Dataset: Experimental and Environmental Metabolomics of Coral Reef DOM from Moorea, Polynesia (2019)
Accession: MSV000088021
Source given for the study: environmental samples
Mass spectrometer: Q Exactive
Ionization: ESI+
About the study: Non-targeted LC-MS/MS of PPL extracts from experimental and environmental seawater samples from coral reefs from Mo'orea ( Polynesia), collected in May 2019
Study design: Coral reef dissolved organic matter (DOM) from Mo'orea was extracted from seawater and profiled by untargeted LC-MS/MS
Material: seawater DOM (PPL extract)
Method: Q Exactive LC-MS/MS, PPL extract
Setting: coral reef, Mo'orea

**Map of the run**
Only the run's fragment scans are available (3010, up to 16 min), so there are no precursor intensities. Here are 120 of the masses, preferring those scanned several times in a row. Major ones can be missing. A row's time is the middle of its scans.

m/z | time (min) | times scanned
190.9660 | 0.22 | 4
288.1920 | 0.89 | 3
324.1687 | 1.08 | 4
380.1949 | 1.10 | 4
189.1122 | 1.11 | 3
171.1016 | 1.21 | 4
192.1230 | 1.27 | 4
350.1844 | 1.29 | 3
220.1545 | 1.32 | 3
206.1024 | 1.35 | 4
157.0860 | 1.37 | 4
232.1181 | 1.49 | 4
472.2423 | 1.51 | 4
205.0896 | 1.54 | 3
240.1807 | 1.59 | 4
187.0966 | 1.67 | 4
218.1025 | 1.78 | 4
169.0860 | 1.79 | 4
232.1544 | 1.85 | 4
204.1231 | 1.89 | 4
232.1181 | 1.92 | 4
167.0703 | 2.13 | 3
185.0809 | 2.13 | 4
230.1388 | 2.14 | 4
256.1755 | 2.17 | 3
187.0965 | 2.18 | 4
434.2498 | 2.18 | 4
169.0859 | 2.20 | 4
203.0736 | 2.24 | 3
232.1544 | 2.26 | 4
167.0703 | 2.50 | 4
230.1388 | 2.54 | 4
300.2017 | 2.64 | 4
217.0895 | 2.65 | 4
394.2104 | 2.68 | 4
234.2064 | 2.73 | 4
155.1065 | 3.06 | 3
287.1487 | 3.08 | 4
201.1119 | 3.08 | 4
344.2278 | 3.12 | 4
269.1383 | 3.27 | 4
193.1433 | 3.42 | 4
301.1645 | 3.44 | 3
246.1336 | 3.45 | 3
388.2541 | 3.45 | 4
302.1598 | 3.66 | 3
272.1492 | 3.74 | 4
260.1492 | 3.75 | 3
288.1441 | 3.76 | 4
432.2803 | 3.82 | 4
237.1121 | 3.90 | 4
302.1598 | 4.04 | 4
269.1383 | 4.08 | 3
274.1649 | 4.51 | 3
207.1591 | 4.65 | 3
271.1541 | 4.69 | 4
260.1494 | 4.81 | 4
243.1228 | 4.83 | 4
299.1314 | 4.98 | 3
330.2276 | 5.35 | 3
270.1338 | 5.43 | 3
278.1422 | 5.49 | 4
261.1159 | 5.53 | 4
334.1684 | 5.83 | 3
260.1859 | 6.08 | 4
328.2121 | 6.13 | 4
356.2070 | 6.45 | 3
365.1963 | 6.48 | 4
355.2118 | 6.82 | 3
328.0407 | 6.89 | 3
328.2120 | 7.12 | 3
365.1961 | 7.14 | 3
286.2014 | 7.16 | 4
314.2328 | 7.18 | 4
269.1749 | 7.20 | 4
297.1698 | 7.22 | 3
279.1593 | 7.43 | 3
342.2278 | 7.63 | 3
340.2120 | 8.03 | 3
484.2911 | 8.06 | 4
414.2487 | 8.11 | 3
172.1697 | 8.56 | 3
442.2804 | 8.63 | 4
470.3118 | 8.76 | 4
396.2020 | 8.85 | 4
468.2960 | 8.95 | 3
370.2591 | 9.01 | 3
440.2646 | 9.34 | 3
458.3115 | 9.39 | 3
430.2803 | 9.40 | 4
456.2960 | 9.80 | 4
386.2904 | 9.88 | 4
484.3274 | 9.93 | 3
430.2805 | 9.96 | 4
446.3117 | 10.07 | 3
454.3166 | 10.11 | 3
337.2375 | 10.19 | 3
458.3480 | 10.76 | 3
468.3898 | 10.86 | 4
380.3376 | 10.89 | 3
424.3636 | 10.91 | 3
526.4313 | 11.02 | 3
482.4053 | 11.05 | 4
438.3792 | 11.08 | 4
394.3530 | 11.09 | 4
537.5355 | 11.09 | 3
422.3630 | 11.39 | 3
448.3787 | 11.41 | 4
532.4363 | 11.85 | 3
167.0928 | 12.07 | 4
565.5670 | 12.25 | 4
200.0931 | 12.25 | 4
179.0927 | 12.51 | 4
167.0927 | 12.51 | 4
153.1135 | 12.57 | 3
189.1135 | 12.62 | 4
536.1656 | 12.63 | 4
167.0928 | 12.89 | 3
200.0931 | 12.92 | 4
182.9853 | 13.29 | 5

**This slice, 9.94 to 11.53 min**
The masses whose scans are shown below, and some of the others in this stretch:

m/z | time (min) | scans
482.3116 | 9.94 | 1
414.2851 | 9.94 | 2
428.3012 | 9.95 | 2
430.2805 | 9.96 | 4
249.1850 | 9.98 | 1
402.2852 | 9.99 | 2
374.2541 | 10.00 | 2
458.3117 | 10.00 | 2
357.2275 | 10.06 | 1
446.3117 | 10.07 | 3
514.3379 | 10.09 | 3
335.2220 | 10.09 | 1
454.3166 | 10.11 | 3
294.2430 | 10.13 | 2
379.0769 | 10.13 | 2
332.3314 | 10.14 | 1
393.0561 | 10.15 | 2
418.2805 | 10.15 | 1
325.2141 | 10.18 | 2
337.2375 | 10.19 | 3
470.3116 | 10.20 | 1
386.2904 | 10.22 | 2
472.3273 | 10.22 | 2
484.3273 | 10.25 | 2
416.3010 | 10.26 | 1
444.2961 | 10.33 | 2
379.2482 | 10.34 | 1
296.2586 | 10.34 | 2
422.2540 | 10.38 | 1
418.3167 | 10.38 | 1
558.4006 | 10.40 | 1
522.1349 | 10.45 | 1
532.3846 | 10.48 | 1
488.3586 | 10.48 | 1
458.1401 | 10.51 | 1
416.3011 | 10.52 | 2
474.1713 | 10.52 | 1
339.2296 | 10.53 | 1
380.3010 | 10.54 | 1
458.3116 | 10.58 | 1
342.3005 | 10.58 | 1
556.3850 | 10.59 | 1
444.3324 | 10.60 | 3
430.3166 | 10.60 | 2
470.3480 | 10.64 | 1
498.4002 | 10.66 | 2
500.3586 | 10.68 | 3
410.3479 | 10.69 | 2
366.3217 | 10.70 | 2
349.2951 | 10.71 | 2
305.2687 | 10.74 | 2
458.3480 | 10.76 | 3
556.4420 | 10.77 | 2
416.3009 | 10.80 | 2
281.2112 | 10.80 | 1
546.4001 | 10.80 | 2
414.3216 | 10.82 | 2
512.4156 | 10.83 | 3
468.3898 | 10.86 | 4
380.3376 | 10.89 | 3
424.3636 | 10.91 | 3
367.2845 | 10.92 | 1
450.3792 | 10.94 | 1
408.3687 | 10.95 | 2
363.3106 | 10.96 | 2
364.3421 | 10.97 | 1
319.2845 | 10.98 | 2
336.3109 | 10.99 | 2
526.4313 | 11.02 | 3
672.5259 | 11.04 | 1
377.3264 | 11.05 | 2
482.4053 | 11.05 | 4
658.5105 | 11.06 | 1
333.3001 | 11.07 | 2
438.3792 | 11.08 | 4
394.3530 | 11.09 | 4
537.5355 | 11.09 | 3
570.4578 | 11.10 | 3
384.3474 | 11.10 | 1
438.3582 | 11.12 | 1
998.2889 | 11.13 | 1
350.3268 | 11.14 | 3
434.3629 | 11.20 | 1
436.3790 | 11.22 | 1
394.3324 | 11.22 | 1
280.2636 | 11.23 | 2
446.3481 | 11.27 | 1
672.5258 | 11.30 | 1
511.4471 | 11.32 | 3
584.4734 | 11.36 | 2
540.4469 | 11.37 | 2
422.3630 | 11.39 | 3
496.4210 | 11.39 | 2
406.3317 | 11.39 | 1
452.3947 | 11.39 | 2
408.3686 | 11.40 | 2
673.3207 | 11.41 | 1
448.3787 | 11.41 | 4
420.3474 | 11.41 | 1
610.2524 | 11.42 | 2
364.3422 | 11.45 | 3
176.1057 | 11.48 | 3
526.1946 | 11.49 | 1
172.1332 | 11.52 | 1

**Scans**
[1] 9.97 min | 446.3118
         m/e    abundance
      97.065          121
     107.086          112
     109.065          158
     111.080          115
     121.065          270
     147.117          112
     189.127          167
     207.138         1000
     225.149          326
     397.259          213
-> C23H44NO7+; most likely C23H40O7 as [M+NH4]+. No structure assigned.
Peak formulas, by exact mass: m/z 397.259 C22H37O6+ | m/z 225.149 C13H21O3+ | m/z 207.138 C13H19O2+ | m/z 189.127 C13H17O+ | m/z 147.117 C11H15+ | m/z 121.065 C8H9O+ | m/z 111.080 C7H11O+ | m/z 109.065 C7H9O+ | m/z 107.086 C8H11+ | m/z 97.065 C6H9O+

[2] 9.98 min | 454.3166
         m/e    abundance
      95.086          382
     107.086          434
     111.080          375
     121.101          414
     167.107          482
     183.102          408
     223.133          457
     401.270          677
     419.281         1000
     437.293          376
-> C25H44NO6+; most likely C25H40O6 as [M+NH4]+. No structure assigned.
Peak formulas, by exact mass: m/z 401.270 C25H37O4+ (loss of 2 H2O + NH3) | m/z 223.133 C13H19O3+ | m/z 183.102 C10H15O3+ | m/z 111.080 C7H11O+ | m/z 107.086 C8H11+ | m/z 95.086 C7H11+

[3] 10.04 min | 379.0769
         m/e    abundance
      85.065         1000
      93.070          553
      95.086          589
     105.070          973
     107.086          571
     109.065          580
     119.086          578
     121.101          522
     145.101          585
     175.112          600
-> Small ions: 145.101 C11H13+, 119.086 C9H11+, 109.065 C7H9O+, 107.086 C8H11+, 105.070 C8H9+, 95.086 C7H11+, 93.070 C7H9+, 85.065 C5H9O+. Formula candidates: C16H15N2O9+, score 0.29; C12H21NaO10P+, score 0.18; C19H20ClO4S+, score 0.10.

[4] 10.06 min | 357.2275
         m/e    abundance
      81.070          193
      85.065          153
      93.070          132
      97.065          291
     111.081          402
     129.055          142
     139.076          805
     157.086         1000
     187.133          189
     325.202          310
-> C19H33O6+; most likely C19H32O6 as [M+H]+. No structure assigned.
Peak formulas, by exact mass: m/z 325.202 C18H29O5+ (loss of CH4O) | m/z 187.133 C10H19O3+ (loss of C9H14O3) | m/z 157.086 C8H13O3+ | m/z 139.076 C8H11O2+ | m/z 129.055 C6H9O3+ | m/z 111.081 C7H11O+ | m/z 97.065 C6H9O+ | m/z 93.070 C7H9+ | m/z 85.065 C5H9O+ | m/z 81.070 C6H9+

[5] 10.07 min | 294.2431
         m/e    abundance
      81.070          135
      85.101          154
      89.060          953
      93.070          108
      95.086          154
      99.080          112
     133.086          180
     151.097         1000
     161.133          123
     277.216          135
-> The ion is C18H32NO2+.
Peak formulas, by exact mass: m/z 277.216 C18H29O2+ (loss of NH3) | m/z 161.133 C12H17+ (loss of C6H15NO2) | m/z 99.080 C6H11O+ (loss of C12H21NO) | m/z 95.086 C7H11+ (loss of C11H21NO2) | m/z 93.070 C7H9+ | m/z 85.101 C6H13+ | m/z 81.070 C6H9+

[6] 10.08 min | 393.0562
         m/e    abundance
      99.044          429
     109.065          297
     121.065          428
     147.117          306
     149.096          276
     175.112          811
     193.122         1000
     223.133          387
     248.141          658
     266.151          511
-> Small ions: 147.117 C11H15+, 121.065 C8H9O+, 109.065 C7H9O+, 99.044 C5H7O2+.

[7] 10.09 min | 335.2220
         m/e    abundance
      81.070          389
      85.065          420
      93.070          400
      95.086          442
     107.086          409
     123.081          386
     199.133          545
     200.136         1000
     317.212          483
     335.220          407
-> The ion is C20H31O4+.
Peak formulas, by exact mass: m/z 335.220 C20H31O4+ precursor | m/z 199.133 C11H19O3+ (loss of C9H12O) | m/z 107.086 C8H11+ | m/z 95.086 C7H11+ | m/z 93.070 C7H9+ | m/z 85.065 C5H9O+ | m/z 81.070 C6H9+

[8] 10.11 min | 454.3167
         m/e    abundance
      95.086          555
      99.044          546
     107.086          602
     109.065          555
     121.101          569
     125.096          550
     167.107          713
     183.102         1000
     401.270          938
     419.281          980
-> C25H44NO6+; most likely C25H40O6 as [M+NH4]+. No structure assigned.
Peak formulas, by exact mass: m/z 401.270 C25H37O4+ (loss of 2 H2O + NH3) | m/z 183.102 C10H15O3+ | m/z 125.096 C8H13O+ | m/z 109.065 C7H9O+ | m/z 107.086 C8H11+ | m/z 99.044 C5H7O2+ | m/z 95.086 C7H11+

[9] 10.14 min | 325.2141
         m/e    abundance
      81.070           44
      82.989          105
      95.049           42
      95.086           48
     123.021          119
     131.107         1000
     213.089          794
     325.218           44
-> Ion formula probably C15H34O5P+.
Peak formulas, by exact mass: m/z 213.089 C7H18O5P+ (loss of C8H16) | m/z 131.107 C7H15O2+ (loss of C8H19O3P) | m/z 123.021 C3H8O3P+ | m/z 95.086 C7H11+ | m/z 95.049 C6H7O+ | m/z 82.989 H4O3P+ | m/z 81.070 C6H9+

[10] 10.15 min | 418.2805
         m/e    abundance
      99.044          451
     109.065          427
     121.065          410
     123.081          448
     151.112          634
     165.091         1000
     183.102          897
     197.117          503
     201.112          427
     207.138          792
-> C21H40NO7+; most likely C21H36O7 as [M+NH4]+. No structure assigned.
Peak formulas, by exact mass: m/z 207.138 C13H19O2+ | m/z 201.112 C10H17O4+ | m/z 197.117 C11H17O3+ | m/z 183.102 C10H15O3+ | m/z 151.112 C10H15O+ | m/z 121.065 C8H9O+ | m/z 109.065 C7H9O+ | m/z 99.044 C5H7O2+

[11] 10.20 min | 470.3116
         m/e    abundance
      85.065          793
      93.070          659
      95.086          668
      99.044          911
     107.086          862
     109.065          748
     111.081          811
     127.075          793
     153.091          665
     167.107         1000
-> C25H44NO7+; most likely C25H40O7 as [M+NH4]+. No structure assigned.
Peak formulas, by exact mass: m/z 153.091 C9H13O2+ | m/z 127.075 C7H11O2+ | m/z 111.081 C7H11O+ | m/z 109.065 C7H9O+ | m/z 107.086 C8H11+ | m/z 99.044 C5H7O2+ | m/z 95.086 C7H11+ | m/z 93.070 C7H9+ | m/z 85.065 C5H9O+

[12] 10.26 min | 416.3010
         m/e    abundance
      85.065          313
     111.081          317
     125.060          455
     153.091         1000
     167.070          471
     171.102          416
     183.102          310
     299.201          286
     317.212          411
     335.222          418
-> C22H42NO6+; most likely C22H38O6 as [M+NH4]+. No structure assigned.
Peak formulas, by exact mass: m/z 335.222 C20H31O4+ | m/z 317.212 C20H29O3+ | m/z 299.201 C20H27O2+ | m/z 183.102 C10H15O3+ | m/z 171.102 C9H15O3+ | m/z 167.070 C9H11O3+ | m/z 153.091 C9H13O2+ | m/z 111.081 C7H11O+ | m/z 85.065 C5H9O+

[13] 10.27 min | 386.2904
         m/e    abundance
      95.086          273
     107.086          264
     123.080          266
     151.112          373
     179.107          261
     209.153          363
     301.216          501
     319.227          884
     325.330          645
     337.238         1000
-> C21H40NO5+; most likely C21H36O5 as [M+NH4]+. No structure assigned.
Peak formulas, by exact mass: m/z 337.238 C20H33O4+ | m/z 319.227 C20H31O3+ | m/z 301.216 C20H29O2+ | m/z 209.153 C13H21O2+ (loss of C8H19NO3) | m/z 179.107 C11H15O2+ | m/z 151.112 C10H15O+ | m/z 107.086 C8H11+ | m/z 95.086 C7H11+

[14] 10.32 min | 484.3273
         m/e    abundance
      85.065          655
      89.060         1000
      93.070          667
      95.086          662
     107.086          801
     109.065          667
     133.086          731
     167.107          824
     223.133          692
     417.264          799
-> C26H46NO7+; most likely C26H42O7 as [M+NH4]+. No structure assigned.
Peak formulas, by exact mass: m/z 417.264 C25H37O5+ | m/z 223.133 C13H19O3+ | m/z 109.065 C7H9O+ | m/z 107.086 C8H11+ | m/z 95.086 C7H11+ | m/z 93.070 C7H9+ | m/z 85.065 C5H9O+

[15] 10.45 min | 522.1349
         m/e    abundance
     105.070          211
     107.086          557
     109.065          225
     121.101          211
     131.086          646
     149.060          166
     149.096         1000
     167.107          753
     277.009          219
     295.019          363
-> Small ions: 131.086 C10H11+, 109.065 C7H9O+, 107.086 C8H11+, 105.070 C8H9+.

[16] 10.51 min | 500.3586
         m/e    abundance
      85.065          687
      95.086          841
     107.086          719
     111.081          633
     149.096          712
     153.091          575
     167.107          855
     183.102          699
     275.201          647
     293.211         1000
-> C27H50NO7+; most likely C27H46O7 as [M+NH4]+. No structure assigned.
Peak formulas, by exact mass: m/z 293.211 C18H29O3+ | m/z 183.102 C10H15O3+ | m/z 153.091 C9H13O2+ | m/z 111.081 C7H11O+ | m/z 107.086 C8H11+ | m/z 95.086 C7H11+ | m/z 85.065 C5H9O+

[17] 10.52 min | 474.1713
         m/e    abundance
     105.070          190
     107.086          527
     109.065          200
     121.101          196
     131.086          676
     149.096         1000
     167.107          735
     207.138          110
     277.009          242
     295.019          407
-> Small ions: 131.086 C10H11+, 109.065 C7H9O+, 107.086 C8H11+, 105.070 C8H9+.

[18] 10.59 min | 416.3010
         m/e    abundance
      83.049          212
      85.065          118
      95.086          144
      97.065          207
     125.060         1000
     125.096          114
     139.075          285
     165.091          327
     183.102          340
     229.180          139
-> C22H42NO6+; most likely C22H38O6 as [M+NH4]+. No structure assigned.
Peak formulas, by exact mass: m/z 229.180 C13H25O3+ (loss of C9H17NO3) | m/z 183.102 C10H15O3+ | m/z 139.075 C8H11O2+ | m/z 125.096 C8H13O+ | m/z 97.065 C6H9O+ | m/z 95.086 C7H11+ | m/z 85.065 C5H9O+ | m/z 83.049 C5H7O+

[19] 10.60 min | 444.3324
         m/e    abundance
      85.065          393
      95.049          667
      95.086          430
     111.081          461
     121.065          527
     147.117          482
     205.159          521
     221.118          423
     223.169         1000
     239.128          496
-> C24H46NO6+; most likely C24H42O6 as [M+NH4]+. No structure assigned.
Peak formulas, by exact mass: m/z 239.128 C13H19O4+ | m/z 223.169 C14H23O2+ | m/z 221.118 C13H17O3+ | m/z 205.159 C14H21O+ | m/z 147.117 C11H15+ | m/z 121.065 C8H9O+ | m/z 111.081 C7H11O+ | m/z 95.086 C7H11+ | m/z 95.049 C6H7O+ | m/z 85.065 C5H9O+

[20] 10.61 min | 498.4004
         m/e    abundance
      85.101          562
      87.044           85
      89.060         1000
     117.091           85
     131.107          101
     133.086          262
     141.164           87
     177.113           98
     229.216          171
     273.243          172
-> [M+NH4]+ of C25H52O8; a weak lead is CCCCCCCCCCCOCCOCCOCCOCCOCCOCCOCCO or something close to it.
Peak formulas, by exact mass: m/z 273.243 C16H33O3+ | m/z 229.216 C14H29O2+ | m/z 177.113 C8H17O4+ | m/z 141.164 C10H21+ | m/z 131.107 C7H15O2+ | m/z 117.091 C6H13O2+ | m/z 89.060 C4H9O2+ | m/z 87.044 C4H7O2+ | m/z 85.101 C6H13+

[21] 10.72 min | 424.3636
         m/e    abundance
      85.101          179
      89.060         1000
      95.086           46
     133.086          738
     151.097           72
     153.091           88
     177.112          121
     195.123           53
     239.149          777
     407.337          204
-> [M+NH4]+ of C22H46O6; probably Laureth-5, CCCCCCCCCCCCOCCOCCOCCOCCOCCO or a near isomer. Likely class: Organooxygen compounds.
Peak formulas, by exact mass: m/z 407.337 C22H47O6+ (loss of NH3) | m/z 239.149 C10H23O6+ (loss of C12H27N) | m/z 195.123 C8H19O5+ | m/z 153.091 C9H13O2+ | m/z 151.097 C6H15O4+ | m/z 95.086 C7H11+ | m/z 85.101 C6H13+

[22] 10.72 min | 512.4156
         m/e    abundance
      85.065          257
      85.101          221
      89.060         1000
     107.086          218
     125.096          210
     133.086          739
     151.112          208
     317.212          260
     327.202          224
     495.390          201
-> [M+NH4]+ of C26H54O8; a weak lead is Dodecylheptaglycol, CCCCCCCCCCCCOCCOCCOCCOCCOCCOCCOCCO or something close to it. Likely class: Organooxygen compounds. This scan alone may not settle the call.
Structure candidates for C26H54O8 [M+NH4]+, most likely first: Dodecylheptaglycol, CCCCCCCCCCCCOCCOCCOCCOCCOCCOCCOCCO: 31% | other: 69%
Peak formulas, by exact mass: m/z 495.390 C26H55O8+ (loss of NH3) | m/z 327.202 C14H31O8+ (loss of C12H27N) | m/z 151.112 C10H15O+ | m/z 125.096 C8H13O+ | m/z 107.086 C8H11+ | m/z 89.060 C4H9O2+ | m/z 85.101 C6H13+ | m/z 85.065 C5H9O+

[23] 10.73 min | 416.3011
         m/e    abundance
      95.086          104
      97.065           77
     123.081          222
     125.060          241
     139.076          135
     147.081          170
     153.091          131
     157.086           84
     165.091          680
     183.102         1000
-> C22H42NO6+; most likely C22H38O6 as [M+NH4]+. No structure assigned.
Peak formulas, by exact mass: m/z 183.102 C10H15O3+ | m/z 157.086 C8H13O3+ | m/z 153.091 C9H13O2+ | m/z 147.081 C10H11O+ | m/z 139.076 C8H11O2+ | m/z 97.065 C6H9O+ | m/z 95.086 C7H11+

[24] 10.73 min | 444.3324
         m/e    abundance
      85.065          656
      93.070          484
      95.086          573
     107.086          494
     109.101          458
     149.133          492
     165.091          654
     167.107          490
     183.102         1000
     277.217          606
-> Ion formula probably C24H46NO6+.
Peak formulas, by exact mass: m/z 183.102 C10H15O3+ | m/z 149.133 C11H17+ | m/z 109.101 C8H13+ | m/z 107.086 C8H11+ | m/z 95.086 C7H11+ | m/z 93.070 C7H9+ | m/z 85.065 C5H9O+

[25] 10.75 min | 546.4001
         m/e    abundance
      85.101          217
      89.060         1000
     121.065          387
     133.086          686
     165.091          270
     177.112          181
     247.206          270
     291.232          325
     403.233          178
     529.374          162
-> [M+NH4]+ of C29H52O8; a weak lead is CCCCCCCCCc1ccc(OCCOCCOCCOCCOCCOCCOCCO)cc1 or something close to it.
Structure candidates for C29H52O8 [M+NH4]+, most likely first: CCCCCCCCCc1ccc(OCCOCCOCCOCCOCCOCCOCCO)cc1: 22% | CCCCCCC(C)(C)c1ccc(OCCOCCOCCOCCOCCOCCOCCO)cc1: 18% | other: 60%
Peak formulas, by exact mass: m/z 529.374 C29H53O8+ (loss of NH3) | m/z 403.233 C20H35O8+ (loss of C9H21N) | m/z 291.232 C19H31O2+ | m/z 247.206 C17H27O+ | m/z 121.065 C8H9O+ | m/z 85.101 C6H13+

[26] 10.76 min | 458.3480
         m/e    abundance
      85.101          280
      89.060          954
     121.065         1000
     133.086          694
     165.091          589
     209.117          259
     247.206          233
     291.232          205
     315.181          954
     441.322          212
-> C25H48NO6+; most likely C25H44O6 as [M+NH4]+. No structure assigned.
Structure candidates for C25H44O6 [M+NH4]+, most likely first: CCCCCCC(C)(C)c1ccc(OCCOCCOCCOCCOCCO)cc1: 28% | CCCCCCCCCc1ccc(OCCOCCOCCOCCOCCO)cc1: 14% | other: 58%
Peak formulas, by exact mass: m/z 441.322 C25H45O6+ (loss of NH3) | m/z 315.181 C16H27O6+ (loss of C9H21N) | m/z 247.206 C17H27O+ | m/z 209.117 C12H17O3+ | m/z 121.065 C8H9O+ | m/z 85.101 C6H13+

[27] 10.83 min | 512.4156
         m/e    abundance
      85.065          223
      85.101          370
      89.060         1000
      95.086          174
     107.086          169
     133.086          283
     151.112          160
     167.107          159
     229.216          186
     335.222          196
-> [M+NH4]+ of C26H54O8; a weak lead is Dodecylheptaglycol, CCCCCCCCCCCCOCCOCCOCCOCCOCCOCCOCCO or something close to it. This scan alone may not settle the call.
Structure candidates for C26H54O8 [M+NH4]+, most likely first: Dodecylheptaglycol, CCCCCCCCCCCCOCCOCCOCCOCCOCCOCCOCCO: 31% | other: 69%
Peak formulas, by exact mass: m/z 229.216 C14H29O2+ | m/z 151.112 C10H15O+ | m/z 107.086 C8H11+ | m/z 95.086 C7H11+ | m/z 89.060 C4H9O2+ | m/z 85.101 C6H13+ | m/z 85.065 C5H9O+

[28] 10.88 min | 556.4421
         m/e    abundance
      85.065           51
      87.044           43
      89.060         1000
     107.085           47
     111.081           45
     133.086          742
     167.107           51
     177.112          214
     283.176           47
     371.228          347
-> [M+NH4]+ of C28H58O9; probably Octaethylene glycol monododecyl ether, CCCCCCCCCCCCOCCOCCOCCOCCOCCOCCOCCOCCO or a near isomer.
Peak formulas, by exact mass: m/z 371.228 C16H35O9+ (loss of C12H27N) | m/z 283.176 C12H27O7+ | m/z 177.112 C8H17O4+ | m/z 111.081 C7H11O+ | m/z 107.085 C8H11+ | m/z 89.060 C4H9O2+ | m/z 87.044 C4H7O2+ | m/z 85.065 C5H9O+

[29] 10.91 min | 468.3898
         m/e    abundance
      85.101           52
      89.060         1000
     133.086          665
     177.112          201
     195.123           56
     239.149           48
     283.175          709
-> C24H54NO7+; most likely C24H50O7 as [M+NH4]+. No structure assigned.
Structure candidates for C24H50O7 [M+NH4]+, most likely first: Hexaethylene glycol monododecyl ether, CCCCCCCCCCCCOCCOCCOCCOCCOCCOCCO: 38% | CCCCCCCCCCC(C)OCCOCCOCCOCCOCCOCCO (in silico): 5% | other: 57%
Peak formulas, by exact mass: m/z 283.175 C12H27O7+ (loss of C12H27N) | m/z 239.149 C10H23O6+ | m/z 195.123 C8H19O5+ | m/z 85.101 C6H13+

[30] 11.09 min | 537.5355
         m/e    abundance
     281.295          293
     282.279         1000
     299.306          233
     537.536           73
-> [M+H]+ of C34H68N2O2; probably N-[2-(hexadecanoylamino)ethyl]hexadecanamide, CCCCCCCCCCCCCCCC(=O)NCCNC(=O)CCCCCCCCCCCCCCC or a near isomer.
Peak formulas, by exact mass: m/z 537.536 C34H69N2O2+ precursor | m/z 299.306 C18H39N2O+ | m/z 282.279 C18H36NO+ | m/z 281.295 C18H37N2+

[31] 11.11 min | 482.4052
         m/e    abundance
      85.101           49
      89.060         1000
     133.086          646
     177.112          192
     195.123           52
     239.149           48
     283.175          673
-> C25H56NO7+; most likely C25H52O7 as [M+NH4]+. No structure assigned.
Structure candidates for C25H52O7 [M+NH4]+, most likely first: CCCCCCCCCCCCCOCCOCCOCCOCCOCCOCCO: 27% | CCCCCCCCCCCC(C)OCCOCCOCCOCCOCCOCCO (in silico): 8% | other: 65%
Peak formulas, by exact mass: m/z 283.175 C12H27O7+ (loss of C13H29N) | m/z 239.149 C10H23O6+ | m/z 195.123 C8H19O5+ | m/z 85.101 C6H13+

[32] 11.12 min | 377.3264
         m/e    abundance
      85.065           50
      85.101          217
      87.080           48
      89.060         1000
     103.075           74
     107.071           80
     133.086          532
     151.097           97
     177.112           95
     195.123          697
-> [M+H]+ of C21H44O5; a weak lead is 2-[2-[2-(2-tridecoxyethoxy)ethoxy]ethoxy]ethanol, CCCCCCCCCCCCCOCCOCCOCCOCCO or something close to it. Likely class: Organooxygen compounds.
Peak formulas, by exact mass: m/z 195.123 C8H19O5+ (loss of C13H26) | m/z 151.097 C6H15O4+ | m/z 107.071 C4H11O3+ | m/z 103.075 C5H11O2+ | m/z 87.080 C5H11O+ | m/z 85.101 C6H13+ | m/z 85.065 C5H9O+

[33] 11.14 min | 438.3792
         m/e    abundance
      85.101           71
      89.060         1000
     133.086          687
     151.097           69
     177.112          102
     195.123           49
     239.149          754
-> C23H52NO6+; most likely C23H48O6 as [M+NH4]+. No structure assigned.
Structure candidates for C23H48O6 [M+NH4]+, most likely first: 2-[2-[2-[2-(2-tridecoxyethoxy)ethoxy]ethoxy]ethoxy]ethanol, CCCCCCCCCCCCCOCCOCCOCCOCCOCCO: 20% | CCCCCCCCCCCC(C)OCCOCCOCCOCCOCCO (in silico): 11% | other: 69%
Peak formulas, by exact mass: m/z 239.149 C10H23O6+ (loss of C13H29N) | m/z 195.123 C8H19O5+ | m/z 151.097 C6H15O4+ | m/z 85.101 C6H13+

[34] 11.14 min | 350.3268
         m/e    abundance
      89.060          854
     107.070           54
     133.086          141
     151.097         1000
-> [M+NH4]+ of C19H40O4; a weak lead is 2-[2-(2-tridecoxyethoxy)ethoxy]ethanol, CCCCCCCCCCCCCOCCOCCOCCO or something close to it.
Peak formulas, by exact mass: m/z 151.097 C6H15O4+ (loss of C13H29N) | m/z 107.070 C4H11O3+

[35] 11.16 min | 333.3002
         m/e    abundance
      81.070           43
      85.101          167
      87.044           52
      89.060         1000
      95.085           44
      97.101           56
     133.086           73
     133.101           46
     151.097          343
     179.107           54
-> Comes out with scan 34, and together they fit one molecule, C19H40O4, as [M+NH4]+ there and [M+H]+ here. [M+H]+ of C19H40O4; a weak lead is 2-[2-(2-tridecoxyethoxy)ethoxy]ethanol, CCCCCCCCCCCCCOCCOCCOCCO or something close to it.
Structure candidates for C19H40O4 [M+H]+, most likely first: 2-[2-(2-tridecoxyethoxy)ethoxy]ethanol, CCCCCCCCCCCCCOCCOCCOCCO: 18% | other: 82%
Peak formulas, by exact mass: m/z 151.097 C6H15O4+ (loss of C13H26) | m/z 97.101 C7H13+ | m/z 95.085 C7H11+ | m/z 87.044 C4H7O2+ | m/z 85.101 C6H13+ | m/z 81.070 C6H9+

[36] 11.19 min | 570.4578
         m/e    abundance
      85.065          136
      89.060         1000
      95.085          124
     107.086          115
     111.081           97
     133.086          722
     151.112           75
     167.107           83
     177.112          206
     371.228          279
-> C29H64NO9+; most likely C29H60O9 as [M+NH4]+. No structure assigned. This scan alone may not settle the call.
Peak formulas, by exact mass: m/z 371.228 C16H35O9+ (loss of C13H29N) | m/z 177.112 C8H17O4+ | m/z 151.112 C10H15O+ | m/z 111.081 C7H11O+ | m/z 107.086 C8H11+ | m/z 95.085 C7H11+ | m/z 89.060 C4H9O2+ | m/z 85.065 C5H9O+

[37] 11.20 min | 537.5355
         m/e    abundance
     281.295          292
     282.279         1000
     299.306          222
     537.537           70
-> [M+H]+ of C34H68N2O2; probably N-[2-(hexadecanoylamino)ethyl]hexadecanamide, CCCCCCCCCCCCCCCC(=O)NCCNC(=O)CCCCCCCCCCCCCCC or a near isomer.
Peak formulas, by exact mass: m/z 537.537 C34H69N2O2+ precursor | m/z 299.306 C18H39N2O+ | m/z 282.279 C18H36NO+ | m/z 281.295 C18H37N2+

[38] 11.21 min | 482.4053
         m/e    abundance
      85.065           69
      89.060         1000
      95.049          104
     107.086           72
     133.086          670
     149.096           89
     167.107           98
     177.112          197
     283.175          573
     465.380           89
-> C25H56NO7+; most likely C25H52O7 as [M+NH4]+. No structure assigned.
Structure candidates for C25H52O7 [M+NH4]+, most likely first: CCCCCCCCCCCCCOCCOCCOCCOCCOCCOCCO: 13% | CCCCCCCCCCCC(C)OCCOCCOCCOCCOCCOCCO (in silico): 7% | other: 80%
Peak formulas, by exact mass: m/z 465.380 C25H53O7+ (loss of NH3) | m/z 283.175 C12H27O7+ (loss of C13H29N) | m/z 107.086 C8H11+ | m/z 95.049 C6H7O+ | m/z 85.065 C5H9O+

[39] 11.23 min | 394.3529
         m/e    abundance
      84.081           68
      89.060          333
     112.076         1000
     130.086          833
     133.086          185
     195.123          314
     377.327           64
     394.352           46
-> Elutes with scan 32, and the two masses fit one molecule, C21H44O5, as [M+H]+ there and [M+NH4]+ here. So this ion is probably C21H48NO5+.
Peak formulas, by exact mass: m/z 394.352 C21H48NO5+ precursor | m/z 377.327 C21H45O5+ (loss of NH3) | m/z 195.123 C8H19O5+ (loss of C13H29N)

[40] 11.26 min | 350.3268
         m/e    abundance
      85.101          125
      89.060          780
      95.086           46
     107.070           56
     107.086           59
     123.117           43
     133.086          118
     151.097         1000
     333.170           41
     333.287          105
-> [M+NH4]+ of C19H40O4; a weak lead is 2-[2-(2-tridecoxyethoxy)ethoxy]ethanol, CCCCCCCCCCCCCOCCOCCOCCO or something close to it.
Peak formulas, by exact mass: m/z 151.097 C6H15O4+ (loss of C13H29N) | m/z 123.117 C9H15+ | m/z 107.086 C8H11+ | m/z 107.070 C4H11O3+ | m/z 95.086 C7H11+ | m/z 85.101 C6H13+

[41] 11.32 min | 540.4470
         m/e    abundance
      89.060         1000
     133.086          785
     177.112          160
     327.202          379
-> [M+NH4]+ of C28H58O8; a weak lead is CCCCCCCCCCCCCCOCCOCCOCCOCCOCCOCCOCCO or something close to it.
Peak formulas, by exact mass: m/z 327.202 C14H31O8+

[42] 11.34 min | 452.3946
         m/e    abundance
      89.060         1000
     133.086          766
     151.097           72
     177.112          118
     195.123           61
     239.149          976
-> [M+NH4]+ of C24H50O6; probably CCCCCCCCCCCCCCOCCOCCOCCOCCOCCO or a near isomer. Likely class: Organooxygen compounds.
Peak formulas, by exact mass: m/z 239.149 C10H23O6+ | m/z 195.123 C8H19O5+ | m/z 151.097 C6H15O4+

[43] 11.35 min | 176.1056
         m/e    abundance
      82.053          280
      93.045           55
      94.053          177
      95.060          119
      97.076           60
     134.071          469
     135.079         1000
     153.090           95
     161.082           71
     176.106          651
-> Small ions: 161.082 C8H9N4+, 134.071 C7H8N3+.

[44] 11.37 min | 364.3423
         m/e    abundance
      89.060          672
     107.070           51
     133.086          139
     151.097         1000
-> [M+NH4]+ of C20H42O4; a weak lead is 2-[2-(2-tetradecoxyethoxy)ethoxy]ethanol, CCCCCCCCCCCCCCOCCOCCOCCO or something close to it.
Peak formulas, by exact mass: m/z 151.097 C6H15O4+ | m/z 107.070 C4H11O3+

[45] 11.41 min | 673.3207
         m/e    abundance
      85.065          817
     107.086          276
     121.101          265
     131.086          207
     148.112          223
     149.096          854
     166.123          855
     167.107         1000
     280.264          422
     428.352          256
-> Small ions: 166.123 C10H16NO+, 148.112 C10H14N+, 131.086 C10H11+, 107.086 C8H11+, 85.065 C5H9O+.

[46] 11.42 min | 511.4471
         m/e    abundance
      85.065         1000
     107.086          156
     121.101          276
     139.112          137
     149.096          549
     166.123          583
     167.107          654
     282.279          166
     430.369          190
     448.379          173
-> Ion formula probably C30H59N2O4+.
Peak formulas, by exact mass: m/z 448.379 C28H50NO3+ | m/z 430.369 C28H48NO2+ | m/z 282.279 C18H36NO+ | m/z 166.123 C10H16NO+ | m/z 139.112 C9H15O+ | m/z 107.086 C8H11+ | m/z 85.065 C5H9O+

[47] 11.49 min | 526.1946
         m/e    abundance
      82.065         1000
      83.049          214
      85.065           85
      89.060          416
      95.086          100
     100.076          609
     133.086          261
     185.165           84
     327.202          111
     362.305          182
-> Small ions: 100.076 C5H10NO+, 95.086 C7H11+, 89.060 C4H9O2+, 85.065 C5H9O+, 83.049 C5H7O+, 82.065 C5H8N+.

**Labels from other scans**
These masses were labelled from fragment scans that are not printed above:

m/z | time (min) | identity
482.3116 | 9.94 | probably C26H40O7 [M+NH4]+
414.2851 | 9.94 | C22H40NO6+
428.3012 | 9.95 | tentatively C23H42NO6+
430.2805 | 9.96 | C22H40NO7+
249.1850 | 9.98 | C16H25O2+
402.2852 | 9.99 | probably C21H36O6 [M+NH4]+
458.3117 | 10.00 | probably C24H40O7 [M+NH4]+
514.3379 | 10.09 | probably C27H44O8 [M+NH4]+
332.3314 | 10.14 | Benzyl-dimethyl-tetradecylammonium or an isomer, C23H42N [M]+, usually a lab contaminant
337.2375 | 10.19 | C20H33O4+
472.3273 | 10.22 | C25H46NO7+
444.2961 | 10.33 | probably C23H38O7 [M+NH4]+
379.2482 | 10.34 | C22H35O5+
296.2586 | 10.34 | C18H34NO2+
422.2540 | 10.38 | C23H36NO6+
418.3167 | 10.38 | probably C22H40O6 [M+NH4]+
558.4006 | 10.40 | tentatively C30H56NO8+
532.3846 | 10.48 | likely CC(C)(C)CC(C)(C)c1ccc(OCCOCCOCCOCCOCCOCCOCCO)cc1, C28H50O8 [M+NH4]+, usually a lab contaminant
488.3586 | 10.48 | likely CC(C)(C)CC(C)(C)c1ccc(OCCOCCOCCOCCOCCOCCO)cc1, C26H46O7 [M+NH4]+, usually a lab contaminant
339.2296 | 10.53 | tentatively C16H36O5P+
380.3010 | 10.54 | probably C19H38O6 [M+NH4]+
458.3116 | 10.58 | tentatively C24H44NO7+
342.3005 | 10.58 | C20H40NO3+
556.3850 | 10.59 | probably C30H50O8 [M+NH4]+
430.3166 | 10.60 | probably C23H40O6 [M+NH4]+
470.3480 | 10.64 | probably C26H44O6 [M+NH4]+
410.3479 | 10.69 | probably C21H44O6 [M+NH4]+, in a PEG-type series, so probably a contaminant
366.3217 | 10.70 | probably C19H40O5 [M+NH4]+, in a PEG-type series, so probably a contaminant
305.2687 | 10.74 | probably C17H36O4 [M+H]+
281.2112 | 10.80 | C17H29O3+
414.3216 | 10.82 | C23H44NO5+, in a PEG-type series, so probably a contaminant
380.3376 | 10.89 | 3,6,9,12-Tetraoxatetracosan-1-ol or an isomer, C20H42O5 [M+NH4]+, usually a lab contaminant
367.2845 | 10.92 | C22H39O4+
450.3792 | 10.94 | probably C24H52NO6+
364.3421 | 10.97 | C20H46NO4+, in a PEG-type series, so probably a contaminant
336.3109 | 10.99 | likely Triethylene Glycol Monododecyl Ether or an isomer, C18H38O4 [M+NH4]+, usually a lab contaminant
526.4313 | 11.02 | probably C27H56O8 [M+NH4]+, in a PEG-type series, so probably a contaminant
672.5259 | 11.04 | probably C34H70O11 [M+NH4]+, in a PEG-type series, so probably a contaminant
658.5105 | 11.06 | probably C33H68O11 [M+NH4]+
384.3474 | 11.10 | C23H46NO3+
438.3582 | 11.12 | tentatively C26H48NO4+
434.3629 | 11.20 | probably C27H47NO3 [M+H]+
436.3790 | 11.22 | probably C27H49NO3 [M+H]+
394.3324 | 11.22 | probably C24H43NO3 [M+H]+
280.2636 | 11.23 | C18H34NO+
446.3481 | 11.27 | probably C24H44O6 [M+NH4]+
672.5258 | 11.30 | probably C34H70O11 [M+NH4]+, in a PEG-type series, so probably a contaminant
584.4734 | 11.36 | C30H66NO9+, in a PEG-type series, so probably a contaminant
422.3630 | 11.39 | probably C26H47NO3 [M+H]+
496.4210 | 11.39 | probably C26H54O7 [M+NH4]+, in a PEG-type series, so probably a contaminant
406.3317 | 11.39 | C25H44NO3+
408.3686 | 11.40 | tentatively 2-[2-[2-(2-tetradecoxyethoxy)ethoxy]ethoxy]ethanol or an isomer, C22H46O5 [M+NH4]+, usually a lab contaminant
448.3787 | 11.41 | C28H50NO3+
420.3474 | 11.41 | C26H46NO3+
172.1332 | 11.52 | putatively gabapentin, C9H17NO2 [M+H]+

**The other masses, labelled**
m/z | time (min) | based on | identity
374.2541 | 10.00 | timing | probably [M+NH4]+ of the molecule that gives 357.2275 (C19H32O6)
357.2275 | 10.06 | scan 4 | probably C19H32O6 [M+H]+
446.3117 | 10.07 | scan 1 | probably C23H40O7 [M+NH4]+
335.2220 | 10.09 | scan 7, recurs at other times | C20H31O4+ (perhaps background, or a peak's tail)
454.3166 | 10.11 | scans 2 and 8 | probably C25H40O6 [M+NH4]+
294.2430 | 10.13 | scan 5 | C18H32NO2+
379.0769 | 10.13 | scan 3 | unlabelled
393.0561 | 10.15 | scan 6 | unlabelled
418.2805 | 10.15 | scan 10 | probably C21H36O7 [M+NH4]+
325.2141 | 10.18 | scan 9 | tentatively C15H34O5P+
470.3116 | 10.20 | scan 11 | probably C25H40O7 [M+NH4]+
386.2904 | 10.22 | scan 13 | probably C21H36O5 [M+NH4]+
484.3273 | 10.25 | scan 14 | probably C26H42O7 [M+NH4]+
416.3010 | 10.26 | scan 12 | probably C22H38O6 [M+NH4]+
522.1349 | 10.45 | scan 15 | unlabelled
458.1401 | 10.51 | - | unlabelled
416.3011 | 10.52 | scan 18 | probably C22H38O6 [M+NH4]+
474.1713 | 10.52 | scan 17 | unlabelled
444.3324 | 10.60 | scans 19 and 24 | probably C24H42O6 [M+NH4]+, in a PEG-type series, so probably a contaminant
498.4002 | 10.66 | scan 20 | tentatively CCCCCCCCCCCOCCOCCOCCOCCOCCOCCOCCO or an isomer, C25H52O8 [M+NH4]+, usually a lab contaminant
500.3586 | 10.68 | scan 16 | probably C27H46O7 [M+NH4]+
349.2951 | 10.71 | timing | probably [M+H]+ of the molecule that gives 366.3217 (C19H40O5), in a PEG-type series, so probably a contaminant
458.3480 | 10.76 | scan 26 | probably C25H44O6 [M+NH4]+, in a PEG-type series, so probably a contaminant
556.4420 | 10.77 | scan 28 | likely Octaethylene glycol monododecyl ether or an isomer, C28H58O9 [M+NH4]+, usually a lab contaminant
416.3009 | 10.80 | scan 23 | probably C22H38O6 [M+NH4]+
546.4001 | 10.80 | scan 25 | tentatively CCCCCCCCCc1ccc(OCCOCCOCCOCCOCCOCCOCCO)cc1 or an isomer, C29H52O8 [M+NH4]+, usually a lab contaminant
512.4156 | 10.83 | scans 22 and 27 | tentatively Dodecylheptaglycol or an isomer, C26H54O8 [M+NH4]+, usually a lab contaminant
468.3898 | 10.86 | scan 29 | probably C24H50O7 [M+NH4]+, in a PEG-type series, so probably a contaminant
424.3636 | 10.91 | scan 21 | likely Laureth-5 or an isomer, C22H46O6 [M+NH4]+, usually a lab contaminant
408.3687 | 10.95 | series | probably a PEG-type polymer or detergent, one of a series with steps of C2H4O
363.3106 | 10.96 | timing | probably [M+H]+ of the molecule that gives 380.3376 (3,6,9,12-Tetraoxatetracosan-1-ol or an isomer), usually a lab contaminant
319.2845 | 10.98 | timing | probably [M+H]+ of the molecule that gives 336.3109 (likely Triethylene Glycol Monododecyl Ether or an isomer), usually a lab contaminant
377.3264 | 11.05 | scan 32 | tentatively 2-[2-[2-(2-tridecoxyethoxy)ethoxy]ethoxy]ethanol or an isomer, C21H44O5 [M+H]+, usually a lab contaminant
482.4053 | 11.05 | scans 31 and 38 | probably C25H52O7 [M+NH4]+, in a PEG-type series, so probably a contaminant
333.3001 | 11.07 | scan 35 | tentatively 2-[2-(2-tridecoxyethoxy)ethoxy]ethanol or an isomer, C19H40O4 [M+H]+, usually a lab contaminant
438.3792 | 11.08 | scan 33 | probably C23H48O6 [M+NH4]+, in a PEG-type series, so probably a contaminant
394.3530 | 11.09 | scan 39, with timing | probably [M+NH4]+ of the molecule that gives 377.3264 (C21H44O5), usually a lab contaminant
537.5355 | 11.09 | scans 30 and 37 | likely N-[2-(hexadecanoylamino)ethyl]hexadecanamide or an isomer, C34H68N2O2 [M+H]+, usually a lab contaminant
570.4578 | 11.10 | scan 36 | probably C29H60O9 [M+NH4]+, in a PEG-type series, so probably a contaminant
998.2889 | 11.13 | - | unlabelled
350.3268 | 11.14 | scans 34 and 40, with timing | probably [M+NH4]+ of the molecule that gives 333.3001 (tentatively 2-[2-(2-tridecoxyethoxy)ethoxy]ethanol or an isomer), usually a lab contaminant
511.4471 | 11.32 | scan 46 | tentatively C30H59N2O4+
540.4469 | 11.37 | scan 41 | tentatively CCCCCCCCCCCCCCOCCOCCOCCOCCOCCOCCOCCO or an isomer, C28H58O8 [M+NH4]+, usually a lab contaminant
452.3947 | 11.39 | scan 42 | likely CCCCCCCCCCCCCCOCCOCCOCCOCCOCCO or an isomer, C24H50O6 [M+NH4]+, usually a lab contaminant
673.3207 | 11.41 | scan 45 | unlabelled
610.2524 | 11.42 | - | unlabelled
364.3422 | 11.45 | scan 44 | tentatively 2-[2-(2-tetradecoxyethoxy)ethoxy]ethanol or an isomer, C20H42O4 [M+NH4]+, usually a lab contaminant
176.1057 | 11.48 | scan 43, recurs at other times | unlabelled (perhaps background, or a peak's tail)
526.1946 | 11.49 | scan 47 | unlabelled

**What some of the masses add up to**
- At 10.06 min, 2 masses probably come from one molecule, C19H32O6: 357.2275 [M+H]+ and 374.2541 [M+NH4]+.
- At 10.70 min, 2 masses probably come from one molecule, C19H40O5, in a PEG-type series, so probably a contaminant: 366.3217 [M+NH4]+ and 349.2951 [M+H]+.
- At 10.89 min, 2 masses probably come from one molecule, 3,6,9,12-Tetraoxatetracosan-1-ol or an isomer (C20H42O5), usually a lab contaminant: 380.3376 [M+NH4]+ and 363.3106 [M+H]+.
- At 10.99 min, 2 masses probably come from one molecule, likely Triethylene Glycol Monododecyl Ether or an isomer (C18H38O4), usually a lab contaminant: 336.3109 [M+NH4]+ and 319.2845 [M+H]+.
- At 11.05 min, 2 masses probably come from one molecule, tentatively 2-[2-[2-(2-tridecoxyethoxy)ethoxy]ethoxy]ethanol or an isomer (C21H44O5), usually a lab contaminant: 377.3264 [M+H]+ and 394.3530 [M+NH4]+.
- At 11.07 min, 2 masses probably come from one molecule, tentatively 2-[2-(2-tridecoxyethoxy)ethoxy]ethanol or an isomer (C19H40O4), usually a lab contaminant: 333.3001 [M+H]+ and 350.3268 [M+NH4]+.